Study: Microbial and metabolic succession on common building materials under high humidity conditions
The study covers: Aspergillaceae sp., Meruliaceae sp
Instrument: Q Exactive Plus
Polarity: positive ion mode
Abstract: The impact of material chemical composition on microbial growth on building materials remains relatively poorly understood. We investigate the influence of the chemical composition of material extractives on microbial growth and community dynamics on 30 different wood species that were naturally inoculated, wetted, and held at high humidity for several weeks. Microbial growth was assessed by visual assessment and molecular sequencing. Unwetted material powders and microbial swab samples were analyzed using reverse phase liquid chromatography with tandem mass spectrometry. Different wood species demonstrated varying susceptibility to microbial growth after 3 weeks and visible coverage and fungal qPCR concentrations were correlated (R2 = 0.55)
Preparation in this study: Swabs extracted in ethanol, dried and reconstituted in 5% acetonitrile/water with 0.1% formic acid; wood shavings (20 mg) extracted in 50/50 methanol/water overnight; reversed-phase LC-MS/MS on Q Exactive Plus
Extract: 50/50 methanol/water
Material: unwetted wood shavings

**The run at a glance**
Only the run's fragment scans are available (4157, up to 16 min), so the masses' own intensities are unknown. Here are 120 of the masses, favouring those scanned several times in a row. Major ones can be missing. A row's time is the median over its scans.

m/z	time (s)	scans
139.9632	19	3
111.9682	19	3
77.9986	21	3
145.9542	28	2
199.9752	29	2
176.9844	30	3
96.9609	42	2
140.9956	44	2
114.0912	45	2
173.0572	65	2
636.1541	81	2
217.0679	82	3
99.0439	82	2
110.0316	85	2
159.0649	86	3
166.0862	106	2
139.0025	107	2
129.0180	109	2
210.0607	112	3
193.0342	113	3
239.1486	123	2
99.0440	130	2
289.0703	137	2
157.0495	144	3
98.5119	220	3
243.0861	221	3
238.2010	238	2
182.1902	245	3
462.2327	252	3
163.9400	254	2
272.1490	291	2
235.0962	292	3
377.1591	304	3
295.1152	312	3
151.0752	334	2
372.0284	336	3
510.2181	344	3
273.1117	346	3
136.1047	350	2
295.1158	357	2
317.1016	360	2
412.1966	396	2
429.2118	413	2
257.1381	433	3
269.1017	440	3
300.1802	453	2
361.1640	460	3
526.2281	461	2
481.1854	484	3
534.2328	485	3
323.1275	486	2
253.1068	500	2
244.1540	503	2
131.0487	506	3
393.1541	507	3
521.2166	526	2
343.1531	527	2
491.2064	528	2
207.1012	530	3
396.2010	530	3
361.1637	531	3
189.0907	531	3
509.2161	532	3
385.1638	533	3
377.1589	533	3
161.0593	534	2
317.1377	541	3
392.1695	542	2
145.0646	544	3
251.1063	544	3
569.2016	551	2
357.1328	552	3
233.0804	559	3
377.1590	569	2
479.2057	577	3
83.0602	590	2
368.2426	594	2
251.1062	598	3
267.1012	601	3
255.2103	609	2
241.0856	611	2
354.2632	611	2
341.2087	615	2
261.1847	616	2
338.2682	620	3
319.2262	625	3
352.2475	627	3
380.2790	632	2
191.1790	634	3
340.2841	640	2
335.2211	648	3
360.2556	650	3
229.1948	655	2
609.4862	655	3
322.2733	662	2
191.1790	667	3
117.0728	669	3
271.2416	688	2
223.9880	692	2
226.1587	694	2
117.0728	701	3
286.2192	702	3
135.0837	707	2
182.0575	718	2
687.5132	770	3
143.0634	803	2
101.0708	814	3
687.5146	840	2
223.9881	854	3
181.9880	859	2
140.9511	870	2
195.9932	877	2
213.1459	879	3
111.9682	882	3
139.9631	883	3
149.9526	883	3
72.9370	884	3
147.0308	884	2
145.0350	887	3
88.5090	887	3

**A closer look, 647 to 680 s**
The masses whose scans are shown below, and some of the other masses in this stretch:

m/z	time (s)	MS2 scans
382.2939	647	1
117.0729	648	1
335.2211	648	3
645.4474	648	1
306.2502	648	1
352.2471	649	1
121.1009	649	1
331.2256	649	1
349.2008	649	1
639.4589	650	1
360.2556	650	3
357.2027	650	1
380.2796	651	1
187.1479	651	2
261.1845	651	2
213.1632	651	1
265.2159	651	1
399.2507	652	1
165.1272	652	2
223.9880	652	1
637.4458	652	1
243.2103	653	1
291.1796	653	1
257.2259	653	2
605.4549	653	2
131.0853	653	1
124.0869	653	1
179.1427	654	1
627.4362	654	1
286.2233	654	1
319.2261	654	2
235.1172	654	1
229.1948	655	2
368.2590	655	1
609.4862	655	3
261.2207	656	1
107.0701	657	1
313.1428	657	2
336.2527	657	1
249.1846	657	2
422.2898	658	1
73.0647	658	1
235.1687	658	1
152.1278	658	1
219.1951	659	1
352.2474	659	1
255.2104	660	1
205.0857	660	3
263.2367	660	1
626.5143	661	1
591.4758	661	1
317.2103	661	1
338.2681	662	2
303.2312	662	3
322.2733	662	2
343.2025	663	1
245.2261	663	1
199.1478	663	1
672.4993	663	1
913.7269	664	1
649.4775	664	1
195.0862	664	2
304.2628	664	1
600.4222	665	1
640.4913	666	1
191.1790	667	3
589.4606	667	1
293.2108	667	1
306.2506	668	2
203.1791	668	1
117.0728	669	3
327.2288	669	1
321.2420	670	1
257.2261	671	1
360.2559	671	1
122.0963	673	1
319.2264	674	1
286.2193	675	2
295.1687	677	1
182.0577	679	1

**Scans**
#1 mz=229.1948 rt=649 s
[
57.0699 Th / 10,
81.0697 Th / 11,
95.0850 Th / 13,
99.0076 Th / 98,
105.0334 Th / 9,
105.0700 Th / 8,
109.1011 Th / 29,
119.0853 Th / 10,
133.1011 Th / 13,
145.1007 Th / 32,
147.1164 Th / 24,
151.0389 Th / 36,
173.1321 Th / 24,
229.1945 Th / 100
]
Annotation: The ion is C17H25+. This scan alone may not settle the call. (p = 0.90).
Peaks: m/z 57.0699 C4H9+ | m/z 81.0697 C6H9+ | m/z 95.0850 C7H11+ | m/z 105.0700 C8H9+ | m/z 109.1011 C8H13+ | m/z 119.0853 C9H11+ | m/z 133.1011 C10H13+ (C7H12 lost) | m/z 145.1007 C11H13+ (C6H12 lost) | m/z 147.1164 C11H15+ (C6H10 lost) | m/z 173.1321 C13H17+ (C4H8 lost) | m/z 229.1945 precursor

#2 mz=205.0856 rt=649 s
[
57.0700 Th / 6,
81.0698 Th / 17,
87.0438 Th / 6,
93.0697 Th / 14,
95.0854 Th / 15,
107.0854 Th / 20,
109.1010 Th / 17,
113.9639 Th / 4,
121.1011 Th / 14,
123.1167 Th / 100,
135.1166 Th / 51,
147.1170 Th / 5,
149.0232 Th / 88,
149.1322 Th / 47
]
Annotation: The ion is C12H13O3+.

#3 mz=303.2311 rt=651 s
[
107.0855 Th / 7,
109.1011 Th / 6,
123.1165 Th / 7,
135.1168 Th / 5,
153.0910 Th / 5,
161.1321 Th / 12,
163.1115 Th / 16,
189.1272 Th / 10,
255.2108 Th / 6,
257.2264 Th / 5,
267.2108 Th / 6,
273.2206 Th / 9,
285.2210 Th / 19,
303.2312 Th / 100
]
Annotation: The ion is C20H31O2+. (p = 1.00).
Peaks: m/z 107.0855 C8H11+ | m/z 109.1011 C8H13+ | m/z 123.1165 C9H15+ | m/z 135.1168 C10H15+ | m/z 153.0910 C9H13O2+ | m/z 161.1321 C12H17+ | m/z 163.1115 C11H15O+ | m/z 189.1272 C13H17O+ | m/z 255.2108 C19H27+ (CH4O2 lost) | m/z 257.2264 C19H29+ (CH2O2 lost) | m/z 267.2108 C20H27+ (2 H2O lost) | m/z 273.2206 C19H29O+ (CH2O lost) | m/z 285.2210 C20H29O+ (H2O lost) | m/z 303.2312 precursor

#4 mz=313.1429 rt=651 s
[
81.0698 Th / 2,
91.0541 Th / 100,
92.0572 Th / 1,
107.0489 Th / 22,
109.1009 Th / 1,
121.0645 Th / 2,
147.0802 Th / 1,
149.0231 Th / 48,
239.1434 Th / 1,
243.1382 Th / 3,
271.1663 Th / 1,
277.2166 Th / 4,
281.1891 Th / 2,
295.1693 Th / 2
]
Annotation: [M+H]+ of C19H20O4: Benzyl butyl phthalate, CCCCOC(=O)c1ccccc1C(=O)OCc1ccccc1, or an isomer much like it. (p = 0.94).
Possible structures for C19H20O4 [M+H]+ (probability): Benzyl butyl phthalate, CCCCOC(=O)c1ccccc1C(=O)OCc1ccccc1: 46% | none of these: 54%
Peaks: m/z 91.0541 C7H7+ | m/z 107.0489 C7H7O+ | m/z 149.0231 C8H5O3+

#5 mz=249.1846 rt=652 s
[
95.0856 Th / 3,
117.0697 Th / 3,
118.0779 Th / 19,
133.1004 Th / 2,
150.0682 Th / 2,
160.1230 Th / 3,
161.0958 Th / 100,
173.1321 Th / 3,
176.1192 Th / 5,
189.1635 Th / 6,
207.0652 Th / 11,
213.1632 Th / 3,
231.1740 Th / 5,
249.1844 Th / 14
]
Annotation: The ion is C16H25O2+. (p = 0.98).
Peaks: m/z 118.0779 C9H10+• | m/z 161.0958 C11H13O+ (C5H12O lost) | m/z 189.1635 C14H21+ (C2H4O2 lost) | m/z 231.1740 C16H23O+ (H2O lost) | m/z 249.1844 precursor

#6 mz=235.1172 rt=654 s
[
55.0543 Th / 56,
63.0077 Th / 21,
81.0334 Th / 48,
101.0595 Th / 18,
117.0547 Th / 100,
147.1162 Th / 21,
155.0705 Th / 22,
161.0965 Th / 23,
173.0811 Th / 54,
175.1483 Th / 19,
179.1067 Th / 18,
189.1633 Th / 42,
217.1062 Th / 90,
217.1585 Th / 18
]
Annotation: C10H19O6+; most likely C10H18O6 as [M+H]+. No structure assigned. (p = 0.73).
Peaks: m/z 55.0543 C4H7+ | m/z 63.0077 CH3O3+ | m/z 81.0334 C5H5O+ | m/z 101.0595 C5H9O2+ | m/z 117.0547 C5H9O3+ | m/z 155.0705 C8H11O3+ | m/z 173.0811 C8H13O4+ (C2H6O2 lost) | m/z 217.1062 C10H17O5+ (H2O lost)

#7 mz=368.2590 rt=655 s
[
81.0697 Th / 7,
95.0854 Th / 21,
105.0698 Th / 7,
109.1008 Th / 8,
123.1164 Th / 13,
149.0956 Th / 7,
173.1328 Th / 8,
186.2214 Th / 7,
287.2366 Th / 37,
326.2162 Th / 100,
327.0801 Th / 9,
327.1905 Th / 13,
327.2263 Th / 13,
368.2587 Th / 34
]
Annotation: Small ions: 173.1328 C13H17+, 149.0956 C10H13O+, 123.1164 C9H15+, 109.1008 C8H13+, 105.0698 C8H9+, 95.0854 C7H11+, 81.0697 C6H9+.

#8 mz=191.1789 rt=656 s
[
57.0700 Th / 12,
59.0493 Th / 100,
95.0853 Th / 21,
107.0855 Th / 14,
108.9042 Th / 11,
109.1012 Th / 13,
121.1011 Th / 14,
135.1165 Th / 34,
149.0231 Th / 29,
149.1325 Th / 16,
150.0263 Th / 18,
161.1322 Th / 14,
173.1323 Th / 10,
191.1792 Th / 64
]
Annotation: The ion is C14H23+. Possibly formed in the source.

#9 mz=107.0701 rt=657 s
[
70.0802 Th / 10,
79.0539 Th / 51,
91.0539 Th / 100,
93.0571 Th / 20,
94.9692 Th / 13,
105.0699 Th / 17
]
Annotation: Best ion formula, uncertain: C4H11O3+. This scan alone may not settle the call. Some main peaks are unassigned, so the spectrum may be mixed.

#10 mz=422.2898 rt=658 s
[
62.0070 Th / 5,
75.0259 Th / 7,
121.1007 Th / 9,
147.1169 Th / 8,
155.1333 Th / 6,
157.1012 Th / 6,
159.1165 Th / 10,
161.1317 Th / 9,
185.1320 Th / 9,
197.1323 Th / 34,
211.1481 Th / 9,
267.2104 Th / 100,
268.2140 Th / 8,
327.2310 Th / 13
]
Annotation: C24H40NO5+; most likely C24H36O5 as [M+NH4]+. No structure assigned. Some main peaks are unassigned, so the spectrum may be mixed.

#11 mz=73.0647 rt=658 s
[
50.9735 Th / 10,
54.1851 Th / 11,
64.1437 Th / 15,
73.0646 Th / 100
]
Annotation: Best ion formula, uncertain: C4H9O+. This scan alone may not settle the call.

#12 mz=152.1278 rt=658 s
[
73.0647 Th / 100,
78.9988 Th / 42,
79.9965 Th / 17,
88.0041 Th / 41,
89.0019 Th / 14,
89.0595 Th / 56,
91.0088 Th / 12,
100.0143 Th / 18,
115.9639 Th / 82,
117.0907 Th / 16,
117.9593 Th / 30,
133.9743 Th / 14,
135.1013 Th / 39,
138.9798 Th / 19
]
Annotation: [M+NH4]+ of C6H14O3; best candidate, uncertain: 2-(2-Ethoxyethoxy)ethanol, CCOCCOCCO. Some main peaks are unassigned, so the spectrum may be mixed.

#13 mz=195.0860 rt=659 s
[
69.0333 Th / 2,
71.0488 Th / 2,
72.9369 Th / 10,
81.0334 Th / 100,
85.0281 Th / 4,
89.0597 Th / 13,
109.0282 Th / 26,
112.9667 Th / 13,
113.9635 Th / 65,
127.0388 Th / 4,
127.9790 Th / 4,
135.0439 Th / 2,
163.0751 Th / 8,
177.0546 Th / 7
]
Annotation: [M+H]+ of C7H14O6; probably Quebrachitol, COC1C(O)C(O)C(O)C(O)C1O or a near isomer. (p = 0.72).
Possible structures for C7H14O6 [M+H]+ (probability): Quebrachitol, COC1C(O)C(O)C(O)C(O)C1O: 22% | none of these: 78%
Peaks: m/z 81.0334 C5H5O+ | m/z 85.0281 C4H5O2+ | m/z 89.0597 C4H9O2+ | m/z 109.0282 C6H5O2+ | m/z 127.0388 C6H7O3+

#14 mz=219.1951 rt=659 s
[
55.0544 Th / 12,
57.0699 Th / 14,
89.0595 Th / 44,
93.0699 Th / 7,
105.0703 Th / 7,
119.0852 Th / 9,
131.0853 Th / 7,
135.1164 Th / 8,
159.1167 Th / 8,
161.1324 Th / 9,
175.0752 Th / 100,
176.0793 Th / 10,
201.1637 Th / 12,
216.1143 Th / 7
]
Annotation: C12H27O3+; most likely C12H26O3 as [M+H]+. No structure assigned.

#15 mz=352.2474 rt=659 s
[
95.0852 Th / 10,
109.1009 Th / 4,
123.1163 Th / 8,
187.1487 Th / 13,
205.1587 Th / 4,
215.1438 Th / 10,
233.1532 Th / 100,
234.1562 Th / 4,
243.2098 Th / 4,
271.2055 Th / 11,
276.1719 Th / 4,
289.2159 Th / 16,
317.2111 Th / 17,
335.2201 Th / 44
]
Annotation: C20H34NO4+; most likely C20H30O4 as [M+NH4]+. No structure assigned. (p = 0.99).
Peaks: m/z 95.0852 C7H11+ | m/z 123.1163 C9H15+ | m/z 187.1487 C14H19+ | m/z 233.1532 C15H21O2+ | m/z 243.2098 C18H27+ | m/z 271.2055 C19H27O+ | m/z 289.2159 C19H29O2+ (CH5NO2 lost) | m/z 317.2111 C20H29O3+ (H2O + NH3 lost) | m/z 335.2201 C20H31O4+ (NH3 lost)

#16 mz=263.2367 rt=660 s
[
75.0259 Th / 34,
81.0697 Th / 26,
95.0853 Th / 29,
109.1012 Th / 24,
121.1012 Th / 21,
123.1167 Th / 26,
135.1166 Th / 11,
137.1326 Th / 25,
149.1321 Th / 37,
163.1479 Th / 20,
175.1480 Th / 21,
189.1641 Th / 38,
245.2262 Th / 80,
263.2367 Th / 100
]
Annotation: The ion is C18H31O+. (p = 1.00).
Peaks: m/z 81.0697 C6H9+ | m/z 95.0853 C7H11+ | m/z 109.1012 C8H13+ | m/z 121.1012 C9H13+ | m/z 123.1167 C9H15+ | m/z 135.1166 C10H15+ | m/z 137.1326 C10H17+ | m/z 149.1321 C11H17+ | m/z 163.1479 C12H19+ | m/z 175.1480 C13H19+ (C5H12O lost) | m/z 189.1641 C14H21+ (C4H10O lost) | m/z 245.2262 C18H29+ (H2O lost) | m/z 263.2367 precursor

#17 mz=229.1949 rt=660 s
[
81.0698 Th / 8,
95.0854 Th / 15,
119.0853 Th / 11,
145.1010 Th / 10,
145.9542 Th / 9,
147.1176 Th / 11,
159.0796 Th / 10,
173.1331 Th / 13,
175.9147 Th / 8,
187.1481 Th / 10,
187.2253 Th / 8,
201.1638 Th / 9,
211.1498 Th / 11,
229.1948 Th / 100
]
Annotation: The ion is C17H25+. (p = 0.92).
Peaks: m/z 81.0698 C6H9+ | m/z 95.0854 C7H11+ | m/z 119.0853 C9H11+ | m/z 145.1010 C11H13+ (C6H12 lost) | m/z 147.1176 C11H15+ (C6H10 lost) | m/z 173.1331 C13H17+ (C4H8 lost) | m/z 187.1481 C14H19+ (C3H6 lost) | m/z 201.1638 C15H21+ (C2H4 lost) | m/z 229.1948 precursor

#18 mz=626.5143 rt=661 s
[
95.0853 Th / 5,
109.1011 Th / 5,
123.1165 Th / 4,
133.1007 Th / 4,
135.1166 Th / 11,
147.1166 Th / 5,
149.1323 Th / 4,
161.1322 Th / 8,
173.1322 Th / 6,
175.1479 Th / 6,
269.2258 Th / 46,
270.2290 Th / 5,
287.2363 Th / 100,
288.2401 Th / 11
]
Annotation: Best ion formula, uncertain: C40H68NO4+. (p = 0.83). Likely class: Prenol lipids.
Peaks: m/z 95.0853 C7H11+ | m/z 109.1011 C8H13+ | m/z 123.1165 C9H15+ | m/z 133.1007 C10H13+ | m/z 135.1166 C10H15+ | m/z 147.1166 C11H15+ | m/z 161.1322 C12H17+ | m/z 173.1322 C13H17+ | m/z 175.1479 C13H19+ | m/z 269.2258 C20H29+ | m/z 287.2363 C20H31O+

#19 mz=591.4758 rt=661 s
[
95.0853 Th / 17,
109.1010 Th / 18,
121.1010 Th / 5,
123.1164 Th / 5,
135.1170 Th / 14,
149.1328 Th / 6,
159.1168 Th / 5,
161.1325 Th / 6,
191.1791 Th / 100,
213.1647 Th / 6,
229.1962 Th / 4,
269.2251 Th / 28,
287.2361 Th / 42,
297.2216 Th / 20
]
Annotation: The ion is C40H63O3+. This ion alone may not settle the call. (p = 0.94).
Peaks: m/z 95.0853 C7H11+ | m/z 109.1010 C8H13+ | m/z 121.1010 C9H13+ | m/z 123.1164 C9H15+ | m/z 135.1170 C10H15+ | m/z 149.1328 C11H17+ | m/z 159.1168 C12H15+ | m/z 161.1325 C12H17+ | m/z 191.1791 C14H23+ | m/z 269.2251 C20H29+ | m/z 287.2361 C20H31O+ | m/z 297.2216 C21H29O+

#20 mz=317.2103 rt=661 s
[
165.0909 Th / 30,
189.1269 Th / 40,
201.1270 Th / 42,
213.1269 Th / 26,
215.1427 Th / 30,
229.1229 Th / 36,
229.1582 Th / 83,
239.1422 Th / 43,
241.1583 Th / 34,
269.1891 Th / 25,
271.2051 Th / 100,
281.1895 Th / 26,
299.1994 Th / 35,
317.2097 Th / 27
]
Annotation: The ion is C20H29O3+. (p = 1.00).
Peaks: m/z 165.0909 C10H13O2+ | m/z 189.1269 C13H17O+ | m/z 201.1270 C14H17O+ | m/z 213.1269 C15H17O+ | m/z 215.1427 C15H19O+ | m/z 229.1229 C15H17O2+ (C5H12O lost) | m/z 229.1582 C16H21O+ (C4H8O2 lost) | m/z 239.1422 C17H19O+ | m/z 241.1583 C17H21O+ (C3H8O2 lost) | m/z 269.1891 C19H25O+ (CH4O2 lost) | m/z 271.2051 C19H27O+ (CH2O2 lost) | m/z 281.1895 C20H25O+ (2 H2O lost) | m/z 299.1994 C20H27O2+ (H2O lost) | m/z 317.2097 precursor

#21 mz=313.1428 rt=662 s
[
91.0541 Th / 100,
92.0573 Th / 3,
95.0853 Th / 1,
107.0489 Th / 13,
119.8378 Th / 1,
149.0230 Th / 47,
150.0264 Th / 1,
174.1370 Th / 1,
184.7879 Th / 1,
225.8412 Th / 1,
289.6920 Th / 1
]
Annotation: [M+H]+ of C19H20O4: Benzyl butyl phthalate, CCCCOC(=O)c1ccccc1C(=O)OCc1ccccc1, or an isomer much like it. (p = 0.96). Likely class: Benzene and substituted derivatives.
Possible structures for C19H20O4 [M+H]+ (probability): Benzyl butyl phthalate, CCCCOC(=O)c1ccccc1C(=O)OCc1ccccc1: 47% | none of these: 53%
Peaks: m/z 91.0541 C7H7+ | m/z 107.0489 C7H7O+ | m/z 149.0230 C8H5O3+

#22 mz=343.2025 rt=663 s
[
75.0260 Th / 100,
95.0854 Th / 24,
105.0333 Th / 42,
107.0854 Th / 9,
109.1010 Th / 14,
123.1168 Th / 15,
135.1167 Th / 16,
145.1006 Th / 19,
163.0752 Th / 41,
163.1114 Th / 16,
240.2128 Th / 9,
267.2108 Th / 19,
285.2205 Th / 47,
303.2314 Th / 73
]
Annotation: C20H32KO2+; most likely C20H32O2 as [M+K]+. No structure assigned. This ion alone may not settle the call. (p = 0.82).
Peaks: m/z 95.0854 C7H11+ | m/z 105.0333 C7H5O+ | m/z 107.0854 C8H11+ | m/z 109.1010 C8H13+ | m/z 123.1168 C9H15+ | m/z 135.1167 C10H15+ | m/z 145.1006 C11H13+ | m/z 163.0752 C10H11O2+ | m/z 163.1114 C11H15O+ | m/z 267.2108 C20H27+ | m/z 285.2205 C20H29O+ | m/z 303.2314 C20H31O2+ (HK lost)

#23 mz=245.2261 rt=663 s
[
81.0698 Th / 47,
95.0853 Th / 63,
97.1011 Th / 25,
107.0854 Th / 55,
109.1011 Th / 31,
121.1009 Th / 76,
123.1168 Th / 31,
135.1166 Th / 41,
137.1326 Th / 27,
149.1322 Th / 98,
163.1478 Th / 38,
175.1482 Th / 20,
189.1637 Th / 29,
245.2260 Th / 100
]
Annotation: The ion is C18H29+. (p = 1.00).
Peaks: m/z 81.0698 C6H9+ | m/z 95.0853 C7H11+ | m/z 97.1011 C7H13+ | m/z 107.0854 C8H11+ | m/z 109.1011 C8H13+ | m/z 121.1009 C9H13+ | m/z 123.1168 C9H15+ | m/z 135.1166 C10H15+ | m/z 137.1326 C10H17+ | m/z 149.1322 C11H17+ (C7H12 lost) | m/z 163.1478 C12H19+ (C6H10 lost) | m/z 175.1482 C13H19+ (C5H10 lost) | m/z 189.1637 C14H21+ (C4H8 lost) | m/z 245.2260 precursor

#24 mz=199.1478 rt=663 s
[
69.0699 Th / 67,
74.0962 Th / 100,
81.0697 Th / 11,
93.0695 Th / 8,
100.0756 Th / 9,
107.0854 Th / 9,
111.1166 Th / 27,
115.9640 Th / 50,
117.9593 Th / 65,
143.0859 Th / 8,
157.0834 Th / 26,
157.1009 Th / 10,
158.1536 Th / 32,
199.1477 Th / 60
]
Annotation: The ion is C15H19+. Some main peaks are unassigned, so the spectrum may be mixed.

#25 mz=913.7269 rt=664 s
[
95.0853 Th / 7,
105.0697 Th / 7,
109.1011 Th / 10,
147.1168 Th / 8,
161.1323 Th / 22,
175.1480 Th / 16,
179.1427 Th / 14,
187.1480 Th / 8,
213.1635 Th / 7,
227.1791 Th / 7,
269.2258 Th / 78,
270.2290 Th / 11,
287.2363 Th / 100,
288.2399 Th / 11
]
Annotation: C60H97O6+; most likely C60H96O6 as [M+H]+. No structure assigned. (p = 0.75). Likely class: Glycerolipids.
Peaks: m/z 95.0853 C7H11+ | m/z 105.0697 C8H9+ | m/z 109.1011 C8H13+ | m/z 147.1168 C11H15+ | m/z 161.1323 C12H17+ | m/z 175.1480 C13H19+ | m/z 179.1427 C12H19O+ | m/z 187.1480 C14H19+ | m/z 213.1635 C16H21+ | m/z 227.1791 C17H23+ | m/z 269.2258 C20H29+ | m/z 287.2363 C20H31O+

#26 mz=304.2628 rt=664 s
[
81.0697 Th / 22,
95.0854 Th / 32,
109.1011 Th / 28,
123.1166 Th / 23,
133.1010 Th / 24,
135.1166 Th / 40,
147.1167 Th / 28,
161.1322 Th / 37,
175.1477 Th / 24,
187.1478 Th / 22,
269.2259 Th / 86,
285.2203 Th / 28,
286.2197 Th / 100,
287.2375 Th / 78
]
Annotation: C20H34NO+; most likely C20H30O as [M+NH4]+. No structure assigned. (p = 0.97).
Peaks: m/z 81.0697 C6H9+ | m/z 95.0854 C7H11+ | m/z 109.1011 C8H13+ | m/z 123.1166 C9H15+ | m/z 133.1010 C10H13+ | m/z 135.1166 C10H15+ | m/z 147.1167 C11H15+ | m/z 161.1322 C12H17+ | m/z 175.1477 C13H19+ | m/z 187.1478 C14H19+ | m/z 269.2259 C20H29+ (H2O + NH3 lost) | m/z 287.2375 C20H31O+ (NH3 lost)

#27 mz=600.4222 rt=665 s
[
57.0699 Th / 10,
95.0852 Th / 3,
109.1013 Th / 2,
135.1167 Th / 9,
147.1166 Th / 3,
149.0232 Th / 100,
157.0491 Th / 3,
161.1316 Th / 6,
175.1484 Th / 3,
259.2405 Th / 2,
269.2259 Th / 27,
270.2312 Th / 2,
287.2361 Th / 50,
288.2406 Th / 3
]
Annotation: Small ions: 135.1167 C10H15+, 57.0699 C4H9+.

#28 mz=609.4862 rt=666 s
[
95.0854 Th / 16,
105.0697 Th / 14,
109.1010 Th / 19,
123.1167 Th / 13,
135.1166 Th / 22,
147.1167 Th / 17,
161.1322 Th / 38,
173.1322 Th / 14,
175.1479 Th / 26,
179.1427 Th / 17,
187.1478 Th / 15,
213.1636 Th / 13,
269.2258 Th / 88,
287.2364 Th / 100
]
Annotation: The ion is C40H65O4+. (p = 0.99).
Peaks: m/z 95.0854 C7H11+ | m/z 105.0697 C8H9+ | m/z 109.1010 C8H13+ | m/z 123.1167 C9H15+ | m/z 135.1166 C10H15+ | m/z 147.1167 C11H15+ | m/z 161.1322 C12H17+ | m/z 173.1322 C13H17+ | m/z 175.1479 C13H19+ | m/z 179.1427 C12H19O+ | m/z 187.1478 C14H19+ | m/z 213.1636 C16H21+ | m/z 269.2258 C20H29+ | m/z 287.2364 C20H31O+

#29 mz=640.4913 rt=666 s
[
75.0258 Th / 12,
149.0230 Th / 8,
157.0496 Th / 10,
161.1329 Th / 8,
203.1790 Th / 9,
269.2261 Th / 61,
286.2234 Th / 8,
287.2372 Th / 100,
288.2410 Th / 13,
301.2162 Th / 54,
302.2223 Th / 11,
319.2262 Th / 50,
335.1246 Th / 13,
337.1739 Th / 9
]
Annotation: Best ion formula, uncertain: C40H66NO5+. (p = 0.73).
Peaks: m/z 149.0230 C8H5O3+ | m/z 157.0496 C7H9O4+ | m/z 161.1329 C12H17+ | m/z 203.1790 C15H23+ | m/z 269.2261 C20H29+ | m/z 287.2372 C20H31O+ | m/z 301.2162 C20H29O2+ | m/z 319.2262 C20H31O3+

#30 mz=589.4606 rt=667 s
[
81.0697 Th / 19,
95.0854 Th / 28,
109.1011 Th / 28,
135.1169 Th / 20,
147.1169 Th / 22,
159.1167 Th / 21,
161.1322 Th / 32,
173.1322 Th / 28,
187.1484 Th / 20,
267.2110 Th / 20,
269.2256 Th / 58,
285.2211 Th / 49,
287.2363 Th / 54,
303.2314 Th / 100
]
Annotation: Best ion formula, uncertain: C40H61O3+. (p = 0.73). Likely class: Prenol lipids.
Peaks: m/z 81.0697 C6H9+ | m/z 95.0854 C7H11+ | m/z 109.1011 C8H13+ | m/z 135.1169 C10H15+ | m/z 147.1169 C11H15+ | m/z 159.1167 C12H15+ | m/z 161.1322 C12H17+ | m/z 173.1322 C13H17+ | m/z 187.1484 C14H19+ | m/z 267.2110 C20H27+ | m/z 269.2256 C20H29+ | m/z 285.2211 C20H29O+ | m/z 287.2363 C20H31O+ | m/z 303.2314 C20H31O2+

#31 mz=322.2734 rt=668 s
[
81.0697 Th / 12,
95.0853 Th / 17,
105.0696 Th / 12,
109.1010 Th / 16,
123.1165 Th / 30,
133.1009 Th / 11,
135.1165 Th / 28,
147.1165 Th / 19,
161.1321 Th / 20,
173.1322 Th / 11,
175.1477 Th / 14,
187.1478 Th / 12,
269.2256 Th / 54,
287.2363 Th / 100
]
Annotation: Comes out with scan 22, and the two masses fit one molecule, C20H32O2, as [M+K]+ there and [M+NH4]+ here. The ion is then C20H36NO2+.
Peaks: m/z 81.0697 C6H9+ | m/z 95.0853 C7H11+ | m/z 105.0696 C8H9+ | m/z 109.1010 C8H13+ | m/z 123.1165 C9H15+ | m/z 133.1009 C10H13+ | m/z 135.1165 C10H15+ | m/z 147.1165 C11H15+ | m/z 161.1321 C12H17+ | m/z 173.1322 C13H17+ | m/z 175.1477 C13H19+ | m/z 269.2256 C20H29+ (2 H2O + NH3 lost) | m/z 287.2363 C20H31O+ (H2O + NH3 lost)

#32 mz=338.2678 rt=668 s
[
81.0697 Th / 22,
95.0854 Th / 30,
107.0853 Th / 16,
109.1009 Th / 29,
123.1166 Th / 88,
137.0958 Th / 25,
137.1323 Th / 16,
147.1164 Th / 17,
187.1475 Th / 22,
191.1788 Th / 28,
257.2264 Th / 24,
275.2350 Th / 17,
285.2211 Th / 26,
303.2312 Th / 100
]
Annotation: C20H36NO3+; most likely C20H32O3 as [M+NH4]+. No structure assigned. (p = 0.94).
Peaks: m/z 81.0697 C6H9+ | m/z 95.0854 C7H11+ | m/z 107.0853 C8H11+ | m/z 109.1009 C8H13+ | m/z 123.1166 C9H15+ | m/z 137.0958 C9H13O+ | m/z 137.1323 C10H17+ | m/z 147.1164 C11H15+ | m/z 191.1788 C14H23+ | m/z 257.2264 C19H29+ | m/z 285.2211 C20H29O+ (2 H2O + NH3 lost) | m/z 303.2312 C20H31O2+ (H2O + NH3 lost)

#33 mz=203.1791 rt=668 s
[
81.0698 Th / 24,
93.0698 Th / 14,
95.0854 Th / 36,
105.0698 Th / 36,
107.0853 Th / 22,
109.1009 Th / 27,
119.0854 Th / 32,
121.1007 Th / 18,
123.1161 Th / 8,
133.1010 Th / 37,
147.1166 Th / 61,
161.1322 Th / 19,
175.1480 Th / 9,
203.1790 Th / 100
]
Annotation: The ion is C15H23+. (p = 1.00).
Peaks: m/z 81.0698 C6H9+ | m/z 93.0698 C7H9+ | m/z 95.0854 C7H11+ | m/z 105.0698 C8H9+ (C7H14 lost) | m/z 107.0853 C8H11+ (C7H12 lost) | m/z 109.1009 C8H13+ (C7H10 lost) | m/z 119.0854 C9H11+ (C6H12 lost) | m/z 121.1007 C9H13+ (C6H10 lost) | m/z 123.1161 C9H15+ (C6H8 lost) | m/z 133.1010 C10H13+ (C5H10 lost) | m/z 147.1166 C11H15+ (C4H8 lost) | m/z 161.1322 C12H17+ (C3H6 lost) | m/z 175.1480 C13H19+ (C2H4 lost) | m/z 203.1790 precursor

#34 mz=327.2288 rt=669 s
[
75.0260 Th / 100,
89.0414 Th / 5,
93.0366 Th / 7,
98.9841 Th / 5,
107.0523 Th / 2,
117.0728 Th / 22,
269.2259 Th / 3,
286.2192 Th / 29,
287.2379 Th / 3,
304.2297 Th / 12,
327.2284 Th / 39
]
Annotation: The ion is C20H32NaO2+. This ion alone may not settle the call. Some main peaks are unassigned, so the spectrum may be mixed.

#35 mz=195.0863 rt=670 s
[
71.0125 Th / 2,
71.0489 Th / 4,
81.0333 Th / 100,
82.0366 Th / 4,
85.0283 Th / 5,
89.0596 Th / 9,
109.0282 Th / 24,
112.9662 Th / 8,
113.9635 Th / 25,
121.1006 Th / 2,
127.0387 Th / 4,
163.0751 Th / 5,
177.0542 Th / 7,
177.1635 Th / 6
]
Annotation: C7H15O6+; most likely C7H14O6 as [M+H]+. No structure assigned. (p = 0.96).
Possible structures for C7H14O6 [M+H]+ (probability): Quebrachitol, COC1C(O)C(O)C(O)C(O)C1O: 20% | none of these: 80%
Peaks: m/z 71.0489 C4H7O+ | m/z 81.0333 C5H5O+ | m/z 85.0283 C4H5O2+ | m/z 89.0596 C4H9O2+ | m/z 109.0282 C6H5O2+

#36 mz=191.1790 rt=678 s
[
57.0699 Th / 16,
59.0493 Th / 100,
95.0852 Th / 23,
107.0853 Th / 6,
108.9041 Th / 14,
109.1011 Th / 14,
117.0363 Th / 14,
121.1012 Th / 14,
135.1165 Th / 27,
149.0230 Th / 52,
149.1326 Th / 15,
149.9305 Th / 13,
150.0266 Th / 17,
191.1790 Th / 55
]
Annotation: The ion is C14H23+. Possibly formed in the source. Some main peaks are unassigned, so the spectrum may be mixed.

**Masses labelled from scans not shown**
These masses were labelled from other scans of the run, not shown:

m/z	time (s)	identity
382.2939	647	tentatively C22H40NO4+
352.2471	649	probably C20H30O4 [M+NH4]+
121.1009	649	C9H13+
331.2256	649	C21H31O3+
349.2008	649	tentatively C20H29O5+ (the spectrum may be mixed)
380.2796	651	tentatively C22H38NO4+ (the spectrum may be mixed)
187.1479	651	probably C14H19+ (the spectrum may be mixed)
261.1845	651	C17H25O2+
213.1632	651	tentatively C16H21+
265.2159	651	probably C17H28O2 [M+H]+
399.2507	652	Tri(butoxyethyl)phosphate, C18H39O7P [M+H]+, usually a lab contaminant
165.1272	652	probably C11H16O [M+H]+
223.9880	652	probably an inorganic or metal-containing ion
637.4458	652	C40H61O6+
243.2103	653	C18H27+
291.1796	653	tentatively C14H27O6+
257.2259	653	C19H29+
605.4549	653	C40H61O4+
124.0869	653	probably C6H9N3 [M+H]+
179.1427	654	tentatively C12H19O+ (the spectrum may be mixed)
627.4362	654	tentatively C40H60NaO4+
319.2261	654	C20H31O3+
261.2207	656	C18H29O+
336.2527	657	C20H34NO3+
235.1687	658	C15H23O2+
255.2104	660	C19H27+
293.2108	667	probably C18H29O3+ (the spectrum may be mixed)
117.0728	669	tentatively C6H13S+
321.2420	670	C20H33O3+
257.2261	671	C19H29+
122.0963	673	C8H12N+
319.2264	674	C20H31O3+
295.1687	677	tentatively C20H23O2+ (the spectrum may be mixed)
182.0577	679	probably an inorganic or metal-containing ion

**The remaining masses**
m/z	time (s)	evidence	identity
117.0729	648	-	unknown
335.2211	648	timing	probably [M+H]+ of the molecule that gives 352.2471 (C20H30O4)
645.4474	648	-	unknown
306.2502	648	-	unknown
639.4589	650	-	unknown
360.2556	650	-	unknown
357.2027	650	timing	probably [M+Na]+ of the molecule that gives 352.2471 (C20H30O4)
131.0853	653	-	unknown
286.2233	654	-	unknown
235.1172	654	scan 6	probably C10H18O6 [M+H]+
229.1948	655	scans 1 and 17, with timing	probably [M+H-2H2O]+ of the molecule that gives 265.2159 (C17H28O2)
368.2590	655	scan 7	unknown
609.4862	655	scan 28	C40H65O4+
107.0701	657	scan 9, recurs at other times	tentatively C4H11O3+ (the spectrum may be mixed) (perhaps background, or a peak's tail)
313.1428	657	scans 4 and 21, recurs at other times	Benzyl butyl phthalate or an isomer, C19H20O4 [M+H]+, usually a lab contaminant (perhaps background, or a peak's tail)
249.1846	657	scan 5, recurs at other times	C16H25O2+ (perhaps background, or a peak's tail)
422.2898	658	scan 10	probably C24H36O5 [M+NH4]+ (the spectrum may be mixed)
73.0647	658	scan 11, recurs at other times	tentatively C4H9O+ (perhaps background, or a peak's tail)
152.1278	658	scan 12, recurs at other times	tentatively 2-(2-Ethoxyethoxy)ethanol, C6H14O3 [M+NH4]+ (the spectrum may be mixed), usually a lab contaminant (perhaps background, or a peak's tail)
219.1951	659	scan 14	probably C12H26O3 [M+H]+
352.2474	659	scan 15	probably C20H30O4 [M+NH4]+
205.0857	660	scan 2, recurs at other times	probably C12H13O3+ (perhaps background, or a peak's tail)
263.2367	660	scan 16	C18H31O+
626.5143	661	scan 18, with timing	probably [2M+NH4]+ of the molecule that gives 322.2733 (C20H32O2)
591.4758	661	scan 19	probably C40H63O3+
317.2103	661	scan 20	C20H29O3+
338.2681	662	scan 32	probably C20H32O3 [M+NH4]+
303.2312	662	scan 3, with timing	probably [M+H-H2O]+ of the molecule that gives 338.2681 (C20H32O3)
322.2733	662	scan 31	probably C20H32O2 [M+NH4]+
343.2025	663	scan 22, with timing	probably [M+K]+ of the molecule that gives 322.2733 (C20H32O2)
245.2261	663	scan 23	C18H29+
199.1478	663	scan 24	probably C15H19+ (the spectrum may be mixed)
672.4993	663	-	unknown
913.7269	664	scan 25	probably C60H96O6 [M+H]+
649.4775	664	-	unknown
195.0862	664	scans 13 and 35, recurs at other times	likely Quebrachitol or an isomer, C7H14O6 [M+H]+ (perhaps background, or a peak's tail)
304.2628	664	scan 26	probably C20H30O [M+NH4]+
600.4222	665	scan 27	unknown
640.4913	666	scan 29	tentatively C40H66NO5+
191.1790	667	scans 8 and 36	probably C14H23+
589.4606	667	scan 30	tentatively C40H61O3+
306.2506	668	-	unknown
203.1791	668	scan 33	C15H23+
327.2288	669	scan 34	probably C20H32NaO2+ (the spectrum may be mixed)
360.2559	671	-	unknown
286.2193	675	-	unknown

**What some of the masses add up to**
- At 649 s, 3 masses probably come from one molecule, C20H30O4: 352.2471 [M+NH4]+, 335.2211 [M+H]+ and 357.2027 [M+Na]+.
- At 651 s, 2 masses probably come from one molecule, C17H28O2: 265.2159 [M+H]+ and 229.1948 [M+H-2H2O]+.
- At 662 s, 2 masses probably come from one molecule, C20H32O3: 338.2681 [M+NH4]+ and 303.2312 [M+H-H2O]+.
- At 662 s, 3 masses probably come from one molecule, C20H32O2: 322.2733 [M+NH4]+, 343.2025 [M+K]+ and 626.5143 [2M+NH4]+.